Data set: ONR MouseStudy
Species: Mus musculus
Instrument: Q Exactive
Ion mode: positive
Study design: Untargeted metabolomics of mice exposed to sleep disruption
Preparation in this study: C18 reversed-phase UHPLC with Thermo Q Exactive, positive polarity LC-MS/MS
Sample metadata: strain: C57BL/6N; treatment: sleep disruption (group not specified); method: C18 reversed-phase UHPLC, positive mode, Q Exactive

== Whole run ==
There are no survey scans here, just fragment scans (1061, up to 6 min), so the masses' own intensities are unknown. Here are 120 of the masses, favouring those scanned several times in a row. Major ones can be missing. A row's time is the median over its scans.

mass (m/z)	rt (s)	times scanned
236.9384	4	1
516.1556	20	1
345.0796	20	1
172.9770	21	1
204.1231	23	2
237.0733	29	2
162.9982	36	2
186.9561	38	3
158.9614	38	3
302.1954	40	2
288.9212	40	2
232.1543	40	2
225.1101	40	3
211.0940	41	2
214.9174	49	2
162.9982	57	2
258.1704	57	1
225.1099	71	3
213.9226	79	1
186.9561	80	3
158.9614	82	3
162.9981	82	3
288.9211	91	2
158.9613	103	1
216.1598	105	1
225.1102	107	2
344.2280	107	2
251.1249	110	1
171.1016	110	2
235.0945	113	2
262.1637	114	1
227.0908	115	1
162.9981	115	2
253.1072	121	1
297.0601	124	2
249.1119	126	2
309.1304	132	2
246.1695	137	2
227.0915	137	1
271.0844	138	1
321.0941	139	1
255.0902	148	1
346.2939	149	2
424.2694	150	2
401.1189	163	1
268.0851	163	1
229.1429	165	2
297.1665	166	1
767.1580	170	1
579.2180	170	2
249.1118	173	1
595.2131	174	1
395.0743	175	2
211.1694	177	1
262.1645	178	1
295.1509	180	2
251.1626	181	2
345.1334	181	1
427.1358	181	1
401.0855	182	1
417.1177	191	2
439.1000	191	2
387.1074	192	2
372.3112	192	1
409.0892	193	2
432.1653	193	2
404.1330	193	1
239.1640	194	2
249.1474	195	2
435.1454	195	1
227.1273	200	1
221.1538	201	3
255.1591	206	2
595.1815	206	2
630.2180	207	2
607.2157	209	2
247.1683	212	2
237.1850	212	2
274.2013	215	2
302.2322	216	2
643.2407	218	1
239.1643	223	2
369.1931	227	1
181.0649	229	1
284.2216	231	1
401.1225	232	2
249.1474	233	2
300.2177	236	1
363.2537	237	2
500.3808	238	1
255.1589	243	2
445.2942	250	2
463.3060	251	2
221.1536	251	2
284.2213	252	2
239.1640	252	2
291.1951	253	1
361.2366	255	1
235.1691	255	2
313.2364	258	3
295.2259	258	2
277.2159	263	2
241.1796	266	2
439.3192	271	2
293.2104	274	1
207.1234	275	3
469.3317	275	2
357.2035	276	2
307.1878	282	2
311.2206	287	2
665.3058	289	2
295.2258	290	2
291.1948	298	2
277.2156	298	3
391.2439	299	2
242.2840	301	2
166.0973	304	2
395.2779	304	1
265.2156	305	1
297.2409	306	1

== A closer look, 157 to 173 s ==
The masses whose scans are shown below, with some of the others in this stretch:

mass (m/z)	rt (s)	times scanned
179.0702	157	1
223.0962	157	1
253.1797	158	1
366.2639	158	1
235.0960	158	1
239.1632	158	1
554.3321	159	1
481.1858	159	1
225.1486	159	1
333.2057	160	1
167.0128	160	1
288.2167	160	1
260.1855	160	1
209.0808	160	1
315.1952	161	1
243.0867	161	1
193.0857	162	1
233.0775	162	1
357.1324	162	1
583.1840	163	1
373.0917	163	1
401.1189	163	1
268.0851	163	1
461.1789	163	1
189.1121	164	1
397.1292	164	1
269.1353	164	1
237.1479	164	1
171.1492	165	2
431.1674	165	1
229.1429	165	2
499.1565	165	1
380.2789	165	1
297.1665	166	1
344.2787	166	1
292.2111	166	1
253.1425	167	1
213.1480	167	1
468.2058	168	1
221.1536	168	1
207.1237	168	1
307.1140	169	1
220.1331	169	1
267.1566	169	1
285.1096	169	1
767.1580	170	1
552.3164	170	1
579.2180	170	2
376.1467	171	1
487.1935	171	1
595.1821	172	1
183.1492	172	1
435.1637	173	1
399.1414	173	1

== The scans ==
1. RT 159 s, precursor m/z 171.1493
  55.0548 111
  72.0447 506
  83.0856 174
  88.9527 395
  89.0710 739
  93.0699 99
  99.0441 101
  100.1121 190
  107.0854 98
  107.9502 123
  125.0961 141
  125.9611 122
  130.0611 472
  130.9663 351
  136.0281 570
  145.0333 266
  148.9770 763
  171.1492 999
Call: [M+H]+ of C9H18N2O; best candidate, uncertain: 3-Cyclohexyl-1,1-dimethylurea, CN(C)C(=O)NC1CCCCC1. Some main peaks are unassigned, so the spectrum may be mixed.

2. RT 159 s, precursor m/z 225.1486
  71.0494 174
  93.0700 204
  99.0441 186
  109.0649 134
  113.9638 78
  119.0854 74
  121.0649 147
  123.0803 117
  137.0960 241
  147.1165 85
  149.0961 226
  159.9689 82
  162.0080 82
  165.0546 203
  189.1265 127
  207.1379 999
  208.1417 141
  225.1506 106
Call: Ion formula C13H21O3+; adduct and structure open. (p = 1.00).
Fragment ions: 225.1506 C13H21O3+ (precursor); 207.1379 C13H19O2+ (H2O lost); 189.1265 C13H17O+ (2 H2O lost); 149.0961 C10H13O+ (C3H8O2 lost); 147.1165 C11H15+ (C2H6O3 lost); 137.0960 C9H13O+ (C4H8O2 lost); 123.0803 C8H11O+; 121.0649 C8H9O+; 119.0854 C9H11+; 109.0649 C7H9O+; 99.0441 C5H7O2+; 93.0700 C7H9+; 71.0494 C4H7O+

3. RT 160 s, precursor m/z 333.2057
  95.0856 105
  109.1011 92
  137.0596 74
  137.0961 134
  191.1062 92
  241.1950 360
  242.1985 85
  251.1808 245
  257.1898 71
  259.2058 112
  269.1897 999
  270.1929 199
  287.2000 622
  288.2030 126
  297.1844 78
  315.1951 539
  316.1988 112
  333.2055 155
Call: Ion formula C20H29O4+; adduct and structure open. (p = 1.00).
Fragment ions: 333.2055 C20H29O4+ (precursor); 315.1951 C20H27O3+ (H2O lost); 297.1844 C20H25O2+ (2 H2O lost); 287.2000 C19H27O2+ (CH2O2 lost); 269.1897 C19H25O+ (CH2O2 + H2O lost); 259.2058 C18H27O+ (C2H2O3 lost); 257.1898 C18H25O+ (C2H4O3 lost); 251.1808 C19H23+; 241.1950 C18H25+ (C2H4O4 lost); 191.1062 C12H15O2+; 137.0961 C9H13O+; 137.0596 C8H9O2+; 109.1011 C8H13+; 95.0856 C7H11+

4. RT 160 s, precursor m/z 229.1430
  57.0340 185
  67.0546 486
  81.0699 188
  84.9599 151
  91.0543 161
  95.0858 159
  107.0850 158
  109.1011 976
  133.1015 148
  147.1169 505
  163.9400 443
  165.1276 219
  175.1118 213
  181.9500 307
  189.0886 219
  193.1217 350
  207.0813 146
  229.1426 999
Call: Ion C12H21O4+, likely [M+H]+ of C12H20O4; structure open. (p = 0.96).
Fragment ions: 229.1426 C12H21O4+ (precursor); 193.1217 C12H17O2+ (2 H2O lost); 175.1118 C12H15O+ (3 H2O lost); 165.1276 C11H17O+ (CH2O2 + H2O lost); 147.1169 C11H15+; 133.1015 C10H13+; 109.1011 C8H13+; 107.0850 C8H11+; 95.0858 C7H11+; 91.0543 C7H7+; 81.0699 C6H9+; 67.0546 C5H7+; 57.0340 C3H5O+

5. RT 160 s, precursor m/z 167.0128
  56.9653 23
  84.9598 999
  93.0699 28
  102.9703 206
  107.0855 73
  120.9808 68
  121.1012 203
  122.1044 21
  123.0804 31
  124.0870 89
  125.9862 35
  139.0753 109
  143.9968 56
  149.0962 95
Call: Reads as calcium adduct ion (CaC5H7N2O2+). A better scan would help confirm this. (p = 0.87)

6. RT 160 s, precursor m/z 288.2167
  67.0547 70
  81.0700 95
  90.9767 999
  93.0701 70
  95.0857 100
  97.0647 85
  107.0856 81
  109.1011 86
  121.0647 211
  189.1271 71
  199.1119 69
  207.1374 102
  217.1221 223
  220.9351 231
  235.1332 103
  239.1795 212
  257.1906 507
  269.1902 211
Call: Tentative composition C15H30NO4+. Some main peaks are unassigned, so the spectrum may be mixed.

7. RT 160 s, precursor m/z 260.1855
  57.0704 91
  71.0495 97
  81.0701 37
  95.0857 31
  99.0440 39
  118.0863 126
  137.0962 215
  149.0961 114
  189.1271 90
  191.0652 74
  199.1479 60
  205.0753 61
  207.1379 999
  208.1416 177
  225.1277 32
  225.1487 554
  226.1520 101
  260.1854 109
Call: Ion C13H26NO4+, likely [M+NH4]+ of C13H22O4; structure open. (p = 0.97).
Fragment ions: 260.1854 C13H26NO4+ (precursor); 225.1487 C13H21O3+ (H2O + NH3 lost); 207.1379 C13H19O2+ (2 H2O + NH3 lost); 189.1271 C13H17O+; 149.0961 C10H13O+; 137.0962 C9H13O+; 71.0495 C4H7O+; 57.0704 C4H9+

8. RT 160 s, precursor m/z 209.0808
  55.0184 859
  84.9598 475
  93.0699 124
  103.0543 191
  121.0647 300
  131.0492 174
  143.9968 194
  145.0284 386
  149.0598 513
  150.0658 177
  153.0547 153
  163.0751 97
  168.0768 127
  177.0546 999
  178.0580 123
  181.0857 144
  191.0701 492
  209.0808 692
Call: Formula C11H12O4, ion [M+H]+. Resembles Sinapaldehyde (c1(OC)cc(C=CC=O)cc(OC)c1O) but not peak for peak; possibly an isomer.
Fragment ions: 209.0808 C11H13O4+ (precursor); 191.0701 C11H11O3+ (H2O lost); 177.0546 C10H9O3+ (CH4O lost); 153.0547 C8H9O3+ (C3H4O lost); 149.0598 C9H9O2+ (C2H4O2 lost); 145.0284 C9H5O2+; 131.0492 C9H7O+ (C2H6O3 lost); 121.0647 C8H9O+ (C3H4O3 lost); 103.0543 C8H7+; 93.0699 C7H9+; 55.0184 C3H3O+

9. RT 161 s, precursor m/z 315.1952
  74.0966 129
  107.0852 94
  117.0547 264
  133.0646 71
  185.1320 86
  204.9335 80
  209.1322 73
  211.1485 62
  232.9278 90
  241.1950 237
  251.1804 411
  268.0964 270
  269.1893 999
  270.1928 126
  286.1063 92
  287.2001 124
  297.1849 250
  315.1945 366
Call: Ion formula C20H27O3+; adduct and structure open. (p = 1.00).
Fragment ions: 315.1945 C20H27O3+ (precursor); 297.1849 C20H25O2+ (H2O lost); 287.2001 C19H27O2+ (CO lost); 269.1893 C19H25O+ (CH2O2 lost); 251.1804 C19H23+ (CH2O2 + H2O lost); 241.1950 C18H25+ (C2H2O3 lost); 211.1485 C16H19+; 209.1322 C16H17+; 185.1320 C14H17+; 133.0646 C9H9O+; 117.0547 C5H9O3+; 107.0852 C8H11+

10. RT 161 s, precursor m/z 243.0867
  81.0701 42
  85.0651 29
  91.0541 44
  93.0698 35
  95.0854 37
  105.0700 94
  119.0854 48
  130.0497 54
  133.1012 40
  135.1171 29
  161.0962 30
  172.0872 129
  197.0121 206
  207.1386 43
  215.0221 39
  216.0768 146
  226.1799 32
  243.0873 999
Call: Tentative composition C12H11N4O2+.

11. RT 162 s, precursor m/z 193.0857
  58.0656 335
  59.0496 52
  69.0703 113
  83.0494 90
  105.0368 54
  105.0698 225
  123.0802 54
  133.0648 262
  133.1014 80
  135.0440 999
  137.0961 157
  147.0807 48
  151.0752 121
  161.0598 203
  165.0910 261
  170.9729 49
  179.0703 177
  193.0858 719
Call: Ion formula C11H13O3+; adduct and structure open. This ion alone may not settle the call. (p = 0.95).
Fragment ions: 193.0858 C11H13O3+ (precursor); 179.0703 C10H11O3+ (CH2 lost); 165.0910 C10H13O2+ (CO lost); 161.0598 C10H9O2+ (CH4O lost); 151.0752 C9H11O2+ (C2H2O lost); 147.0807 C10H11O+ (CH2O2 lost); 137.0961 C9H13O+ (C2O2 lost); 135.0440 C8H7O2+ (C3H6O lost); 133.0648 C9H9O+ (C2H4O2 lost); 123.0802 C8H11O+ (C3H2O2 lost); 105.0698 C8H9+ (C3H4O3 lost); 83.0494 C5H7O+; 69.0703 C5H9+; 59.0496 C3H7O+

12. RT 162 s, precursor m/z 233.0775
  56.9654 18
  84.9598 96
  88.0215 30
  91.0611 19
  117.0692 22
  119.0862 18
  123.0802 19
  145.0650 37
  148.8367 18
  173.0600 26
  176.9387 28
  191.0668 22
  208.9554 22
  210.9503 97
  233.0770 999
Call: Ion formula C11H14NaO4+; adduct and structure open. This ion alone may not settle the call.

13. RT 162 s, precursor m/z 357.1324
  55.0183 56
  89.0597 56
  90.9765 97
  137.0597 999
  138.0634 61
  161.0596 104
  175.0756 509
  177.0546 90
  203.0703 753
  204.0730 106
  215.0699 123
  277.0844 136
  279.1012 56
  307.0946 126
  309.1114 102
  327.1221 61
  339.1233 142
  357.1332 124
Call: Ion formula C20H21O6+; adduct and structure open. (p = 1.00).
Ranked candidates: Balanophonin, COc1cc(C2Oc3c(OC)cc(C=CC=O)cc3C2CO)ccc1O as [M+H]+ 17%; Erythro-Guaiacylglycerol-beta-coniferyl aldehyde ether, COc1cc(C(O)C(CO)Oc2ccc(C=CC=O)cc2OC)ccc1O as [M+H-H2O]+ 4%; Pluviatilol, COc1cc(C2OCC3C(c4ccc5c(c4)OCO5)OCC23)ccc1O as [M+H]+ 3%; not listed 76%
Fragment ions: 357.1332 C20H21O6+ (precursor); 339.1233 C20H19O5+ (H2O lost); 327.1221 C19H19O5+ (CH2O lost); 309.1114 C19H17O4+ (CH4O2 lost); 307.0946 C19H15O4+; 279.1012 C18H15O3+ (C2H6O3 lost); 277.0844 C18H13O3+; 215.0699 C13H11O3+; 203.0703 C12H11O3+; 177.0546 C10H9O3+; 175.0756 C11H11O2+; 161.0596 C10H9O2+; 137.0597 C8H9O2+; 89.0597 C4H9O2+; 55.0183 C3H3O+

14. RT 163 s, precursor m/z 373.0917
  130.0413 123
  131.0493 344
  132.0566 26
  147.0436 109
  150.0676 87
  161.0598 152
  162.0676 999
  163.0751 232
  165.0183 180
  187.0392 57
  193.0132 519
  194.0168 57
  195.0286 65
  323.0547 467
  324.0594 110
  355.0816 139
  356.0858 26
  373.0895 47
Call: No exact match. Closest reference: Cleomiscosin A, COc1cc(C2Oc3c(OC)cc4ccc(=O)oc4c3OC2CO)ccc1O ([M+H]+ 387.1074), shifted by -14.0157 (-CH2). So [M+H]+ of C19H16O8. The scaffold is a hypothesis.
Fragment ions: 373.0895 C19H17O8+ (precursor); 355.0816 C19H15O7+ (H2O lost); 323.0547 C18H11O6+; 195.0286 C9H7O5+; 193.0132 C9H5O5+; 165.0183 C8H5O4+; 163.0751 C10H11O2+; 162.0676 C10H10O2+•; 161.0598 C10H9O2+; 147.0436 C9H7O2+; 131.0493 C9H7O+; 130.0413 C9H6O+•

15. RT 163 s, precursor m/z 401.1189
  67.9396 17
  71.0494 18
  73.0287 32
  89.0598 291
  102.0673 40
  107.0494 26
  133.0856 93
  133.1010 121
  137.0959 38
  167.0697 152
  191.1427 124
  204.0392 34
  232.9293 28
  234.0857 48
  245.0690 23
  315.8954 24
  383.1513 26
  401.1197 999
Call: Ion C19H22NaO8+, likely [M+Na]+ of C19H22O8; structure open. A better scan would help confirm this. (p = 0.81).
Fragment ions: 401.1197 C19H22NaO8+ (precursor); 234.0857 C11H15NaO4+•; 204.0392 C9H9NaO4+•; 191.1427 C13H19O+; 167.0697 C9H11O3+; 137.0959 C9H13O+; 133.1010 C10H13+; 133.0856 C6H13O3+; 107.0494 C7H7O+; 89.0598 C4H9O2+; 73.0287 C3H5O2+; 71.0494 C4H7O+

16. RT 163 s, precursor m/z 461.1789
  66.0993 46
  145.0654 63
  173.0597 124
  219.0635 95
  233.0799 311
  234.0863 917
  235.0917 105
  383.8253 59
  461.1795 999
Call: Ion C22H30NaO9+, likely [M+Na]+ of C22H30O9; structure open. (p = 0.94).
Ranked candidates for C22H30O9 [M+Na]+: COc1cc(C(O)C(CO)Oc2c(OC)cc(CCCO)cc2OC)cc(OC)c1O 51%; not listed 49%
Fragment ions: 461.1795 C22H30NaO9+ (precursor); 234.0863 C11H15NaO4+•; 219.0635 C10H12NaO4+; 173.0597 C11H9O2+; 145.0654 C10H9O+

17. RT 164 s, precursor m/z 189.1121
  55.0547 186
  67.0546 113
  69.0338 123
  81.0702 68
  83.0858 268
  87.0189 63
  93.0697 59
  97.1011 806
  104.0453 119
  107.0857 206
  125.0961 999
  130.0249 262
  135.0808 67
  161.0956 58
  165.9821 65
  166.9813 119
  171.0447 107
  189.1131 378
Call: Ion C9H17O4+, likely [M+H]+ of C9H16O4; structure open. (p = 0.95).
Ranked candidates for C9H16O4 [M+H]+: Azelaic acid, O=C(O)CCCCCCCC(=O)O 14%; not listed 86%
Fragment ions: 189.1131 C9H17O4+ (precursor); 135.0808 C9H11O+ (3 H2O lost); 125.0961 C8H13O+ (CH2O2 + H2O lost); 107.0857 C8H11+; 97.1011 C7H13+ (C2H4O4 lost); 93.0697 C7H9+; 83.0858 C6H11+; 81.0702 C6H9+; 69.0338 C4H5O+; 67.0546 C5H7+; 55.0547 C4H7+

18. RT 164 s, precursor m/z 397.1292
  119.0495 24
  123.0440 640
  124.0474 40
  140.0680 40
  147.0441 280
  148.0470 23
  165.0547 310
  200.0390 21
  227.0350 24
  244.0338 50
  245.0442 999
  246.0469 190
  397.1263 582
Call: Formula: undetermined. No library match.

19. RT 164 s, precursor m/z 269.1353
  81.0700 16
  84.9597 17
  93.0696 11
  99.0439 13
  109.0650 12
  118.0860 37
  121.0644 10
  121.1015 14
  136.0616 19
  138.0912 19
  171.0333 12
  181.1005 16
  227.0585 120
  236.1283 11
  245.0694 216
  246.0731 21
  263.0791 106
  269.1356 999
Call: Small ions: 118.0860 C5H12NO2+, 93.0696 C7H9+, 81.0700 C6H9+. Formula: undetermined. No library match.

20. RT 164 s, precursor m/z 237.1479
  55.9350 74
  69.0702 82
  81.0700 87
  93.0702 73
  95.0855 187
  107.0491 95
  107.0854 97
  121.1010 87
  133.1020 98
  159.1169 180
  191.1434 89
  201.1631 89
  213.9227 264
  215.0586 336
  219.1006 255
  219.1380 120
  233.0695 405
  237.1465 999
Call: Losses from the precursor: H2O to 219.1380, CH2O2 to 191.1434. Small ions: 159.1169 C12H15+, 133.1020 C10H13+, 121.1010 C9H13+, 107.0854 C8H11+, 95.0855 C7H11+, 93.0702 C7H9+, 81.0700 C6H9+, 69.0702 C5H9+. Formula: undetermined. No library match.

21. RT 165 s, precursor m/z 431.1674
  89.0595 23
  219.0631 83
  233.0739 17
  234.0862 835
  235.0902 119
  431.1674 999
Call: [M+Na]+ of C21H28O8; best candidate, uncertain: COc1cc(C(O)C(CO)Oc2c(OC)cc(CCCO)cc2OC)ccc1O. (p = 0.66).
Ranked candidates for C21H28O8 [M+Na]+: COc1cc(C(O)C(CO)Oc2c(OC)cc(CCCO)cc2OC)ccc1O 66%; COc1cc(C(O)CCO)cc(Oc2c(OC)cc(CCCO)cc2OC)c1O 3%; not listed 31%
Fragment ions: 431.1674 C21H28NaO8+ (precursor); 234.0862 C11H15NaO4+•; 219.0631 C10H12NaO4+

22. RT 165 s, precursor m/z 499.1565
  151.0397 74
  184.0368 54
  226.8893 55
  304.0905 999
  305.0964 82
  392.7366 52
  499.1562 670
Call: Tentative composition C24H28NaO10+. A better scan would help confirm this. (p = 0.82).
Fragment ions: 499.1562 C24H28NaO10+ (precursor); 304.0905 C14H17NaO6+•; 151.0397 C8H7O3+

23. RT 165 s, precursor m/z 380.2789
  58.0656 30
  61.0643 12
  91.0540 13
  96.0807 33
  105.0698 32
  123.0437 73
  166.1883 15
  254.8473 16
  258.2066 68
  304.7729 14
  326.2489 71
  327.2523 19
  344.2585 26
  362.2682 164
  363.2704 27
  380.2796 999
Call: Ion C22H38NO4+, likely [M+H]+ of C22H37NO4; structure open. (p = 0.88).
Fragment ions: 380.2796 C22H38NO4+ (precursor); 362.2682 C22H36NO3+ (H2O lost); 344.2585 C22H34NO2+ (2 H2O lost); 326.2489 C22H32NO+ (3 H2O lost); 258.2066 C14H28NO3+; 123.0437 C7H7O2+; 105.0698 C8H9+; 96.0807 C6H10N+; 91.0540 C7H7+; 61.0643 C3H9O+; 58.0656 C3H8N+

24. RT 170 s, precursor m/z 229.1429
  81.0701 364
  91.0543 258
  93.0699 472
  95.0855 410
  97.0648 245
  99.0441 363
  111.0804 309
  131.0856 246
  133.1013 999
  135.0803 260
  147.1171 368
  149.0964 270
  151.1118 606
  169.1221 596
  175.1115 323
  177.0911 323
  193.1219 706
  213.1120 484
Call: Ion C12H21O4+, likely [M+H]+ of C12H20O4; structure open. (p = 0.78).
Fragment ions: 213.1120 C11H17O4+ (CH4 lost); 193.1219 C12H17O2+ (2 H2O lost); 177.0911 C11H13O2+; 175.1115 C12H15O+ (3 H2O lost); 169.1221 C10H17O2+ (C2H4O2 lost); 151.1118 C10H15O+ (C2H6O3 lost); 149.0964 C10H13O+; 147.1171 C11H15+; 135.0803 C9H11O+; 133.1013 C10H13+; 131.0856 C10H11+; 111.0804 C7H11O+; 99.0441 C5H7O2+; 97.0648 C6H9O+; 95.0855 C7H11+; 93.0699 C7H9+; 91.0543 C7H7+; 81.0701 C6H9+

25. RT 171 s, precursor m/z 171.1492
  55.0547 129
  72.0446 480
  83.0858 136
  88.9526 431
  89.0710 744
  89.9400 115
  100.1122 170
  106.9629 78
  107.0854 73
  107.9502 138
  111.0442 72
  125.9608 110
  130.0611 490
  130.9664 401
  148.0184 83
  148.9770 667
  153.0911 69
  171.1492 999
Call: [M+H]+ of C9H18N2O; best candidate, uncertain: 3-Cyclohexyl-1,1-dimethylurea, CN(C)C(=O)NC1CCCCC1.

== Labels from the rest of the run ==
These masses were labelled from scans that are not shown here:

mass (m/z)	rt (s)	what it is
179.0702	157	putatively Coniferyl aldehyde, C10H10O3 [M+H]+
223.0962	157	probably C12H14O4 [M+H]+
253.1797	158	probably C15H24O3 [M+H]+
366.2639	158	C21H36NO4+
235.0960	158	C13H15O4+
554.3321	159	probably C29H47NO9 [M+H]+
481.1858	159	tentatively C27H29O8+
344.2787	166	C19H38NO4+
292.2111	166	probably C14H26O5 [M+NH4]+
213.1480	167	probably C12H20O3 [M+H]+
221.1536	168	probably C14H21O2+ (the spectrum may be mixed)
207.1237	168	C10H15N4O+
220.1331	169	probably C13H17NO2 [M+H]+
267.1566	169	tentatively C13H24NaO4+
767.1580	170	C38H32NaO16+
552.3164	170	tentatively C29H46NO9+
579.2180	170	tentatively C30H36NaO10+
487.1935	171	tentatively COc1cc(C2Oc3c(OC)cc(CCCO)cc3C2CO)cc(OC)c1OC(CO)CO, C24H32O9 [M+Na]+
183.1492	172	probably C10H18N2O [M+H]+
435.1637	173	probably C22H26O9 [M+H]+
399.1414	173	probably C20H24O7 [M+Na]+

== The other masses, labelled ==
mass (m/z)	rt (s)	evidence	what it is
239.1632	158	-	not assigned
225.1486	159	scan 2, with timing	probably [M+H-H2O]+ of the molecule that gives 260.1855 (C13H22O4)
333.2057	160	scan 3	C20H29O4+
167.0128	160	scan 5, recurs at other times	probably a calcium adduct ion (perhaps background, or a peak's tail)
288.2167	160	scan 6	tentatively C15H30NO4+ (the spectrum may be mixed)
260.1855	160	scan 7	probably C13H22O4 [M+NH4]+
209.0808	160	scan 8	tentatively Sinapaldehyde or an isomer, C11H12O4 [M+H]+
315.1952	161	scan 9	C20H27O3+
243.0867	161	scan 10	tentatively C12H11N4O2+
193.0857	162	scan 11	probably C11H13O3+
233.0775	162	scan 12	probably C11H14NaO4+
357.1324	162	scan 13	C20H21O6+
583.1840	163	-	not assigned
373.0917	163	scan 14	probably C19H16O8 [M+H]+
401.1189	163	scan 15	probably C19H22O8 [M+Na]+
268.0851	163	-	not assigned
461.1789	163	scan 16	probably C22H30O9 [M+Na]+
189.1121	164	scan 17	probably C9H16O4 [M+H]+
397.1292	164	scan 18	not assigned
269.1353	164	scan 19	not assigned
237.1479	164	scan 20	not assigned
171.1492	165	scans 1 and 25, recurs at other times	tentatively 3-Cyclohexyl-1,1-dimethylurea, C9H18N2O [M+H]+ (the spectrum may be mixed) (perhaps background, or a peak's tail)
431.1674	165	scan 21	tentatively COc1cc(C(O)C(CO)Oc2c(OC)cc(CCCO)cc2OC)ccc1O, C21H28O8 [M+Na]+
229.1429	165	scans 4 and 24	probably C12H20O4 [M+H]+
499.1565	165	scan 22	tentatively C24H28NaO10+
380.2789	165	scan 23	probably C22H37NO4 [M+H]+
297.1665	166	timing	probably [M+Na]+ of the molecule that gives 292.2111 (C14H26O5)
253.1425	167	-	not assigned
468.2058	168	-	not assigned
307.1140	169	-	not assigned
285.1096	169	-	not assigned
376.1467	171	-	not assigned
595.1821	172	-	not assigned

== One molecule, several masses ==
- At 160 s, 2 masses probably come from one molecule, C13H22O4: 260.1855 [M+NH4]+ and 225.1486 [M+H-H2O]+.
- At 166 s, 2 masses probably come from one molecule, C14H26O5: 292.2111 [M+NH4]+ and 297.1665 [M+Na]+.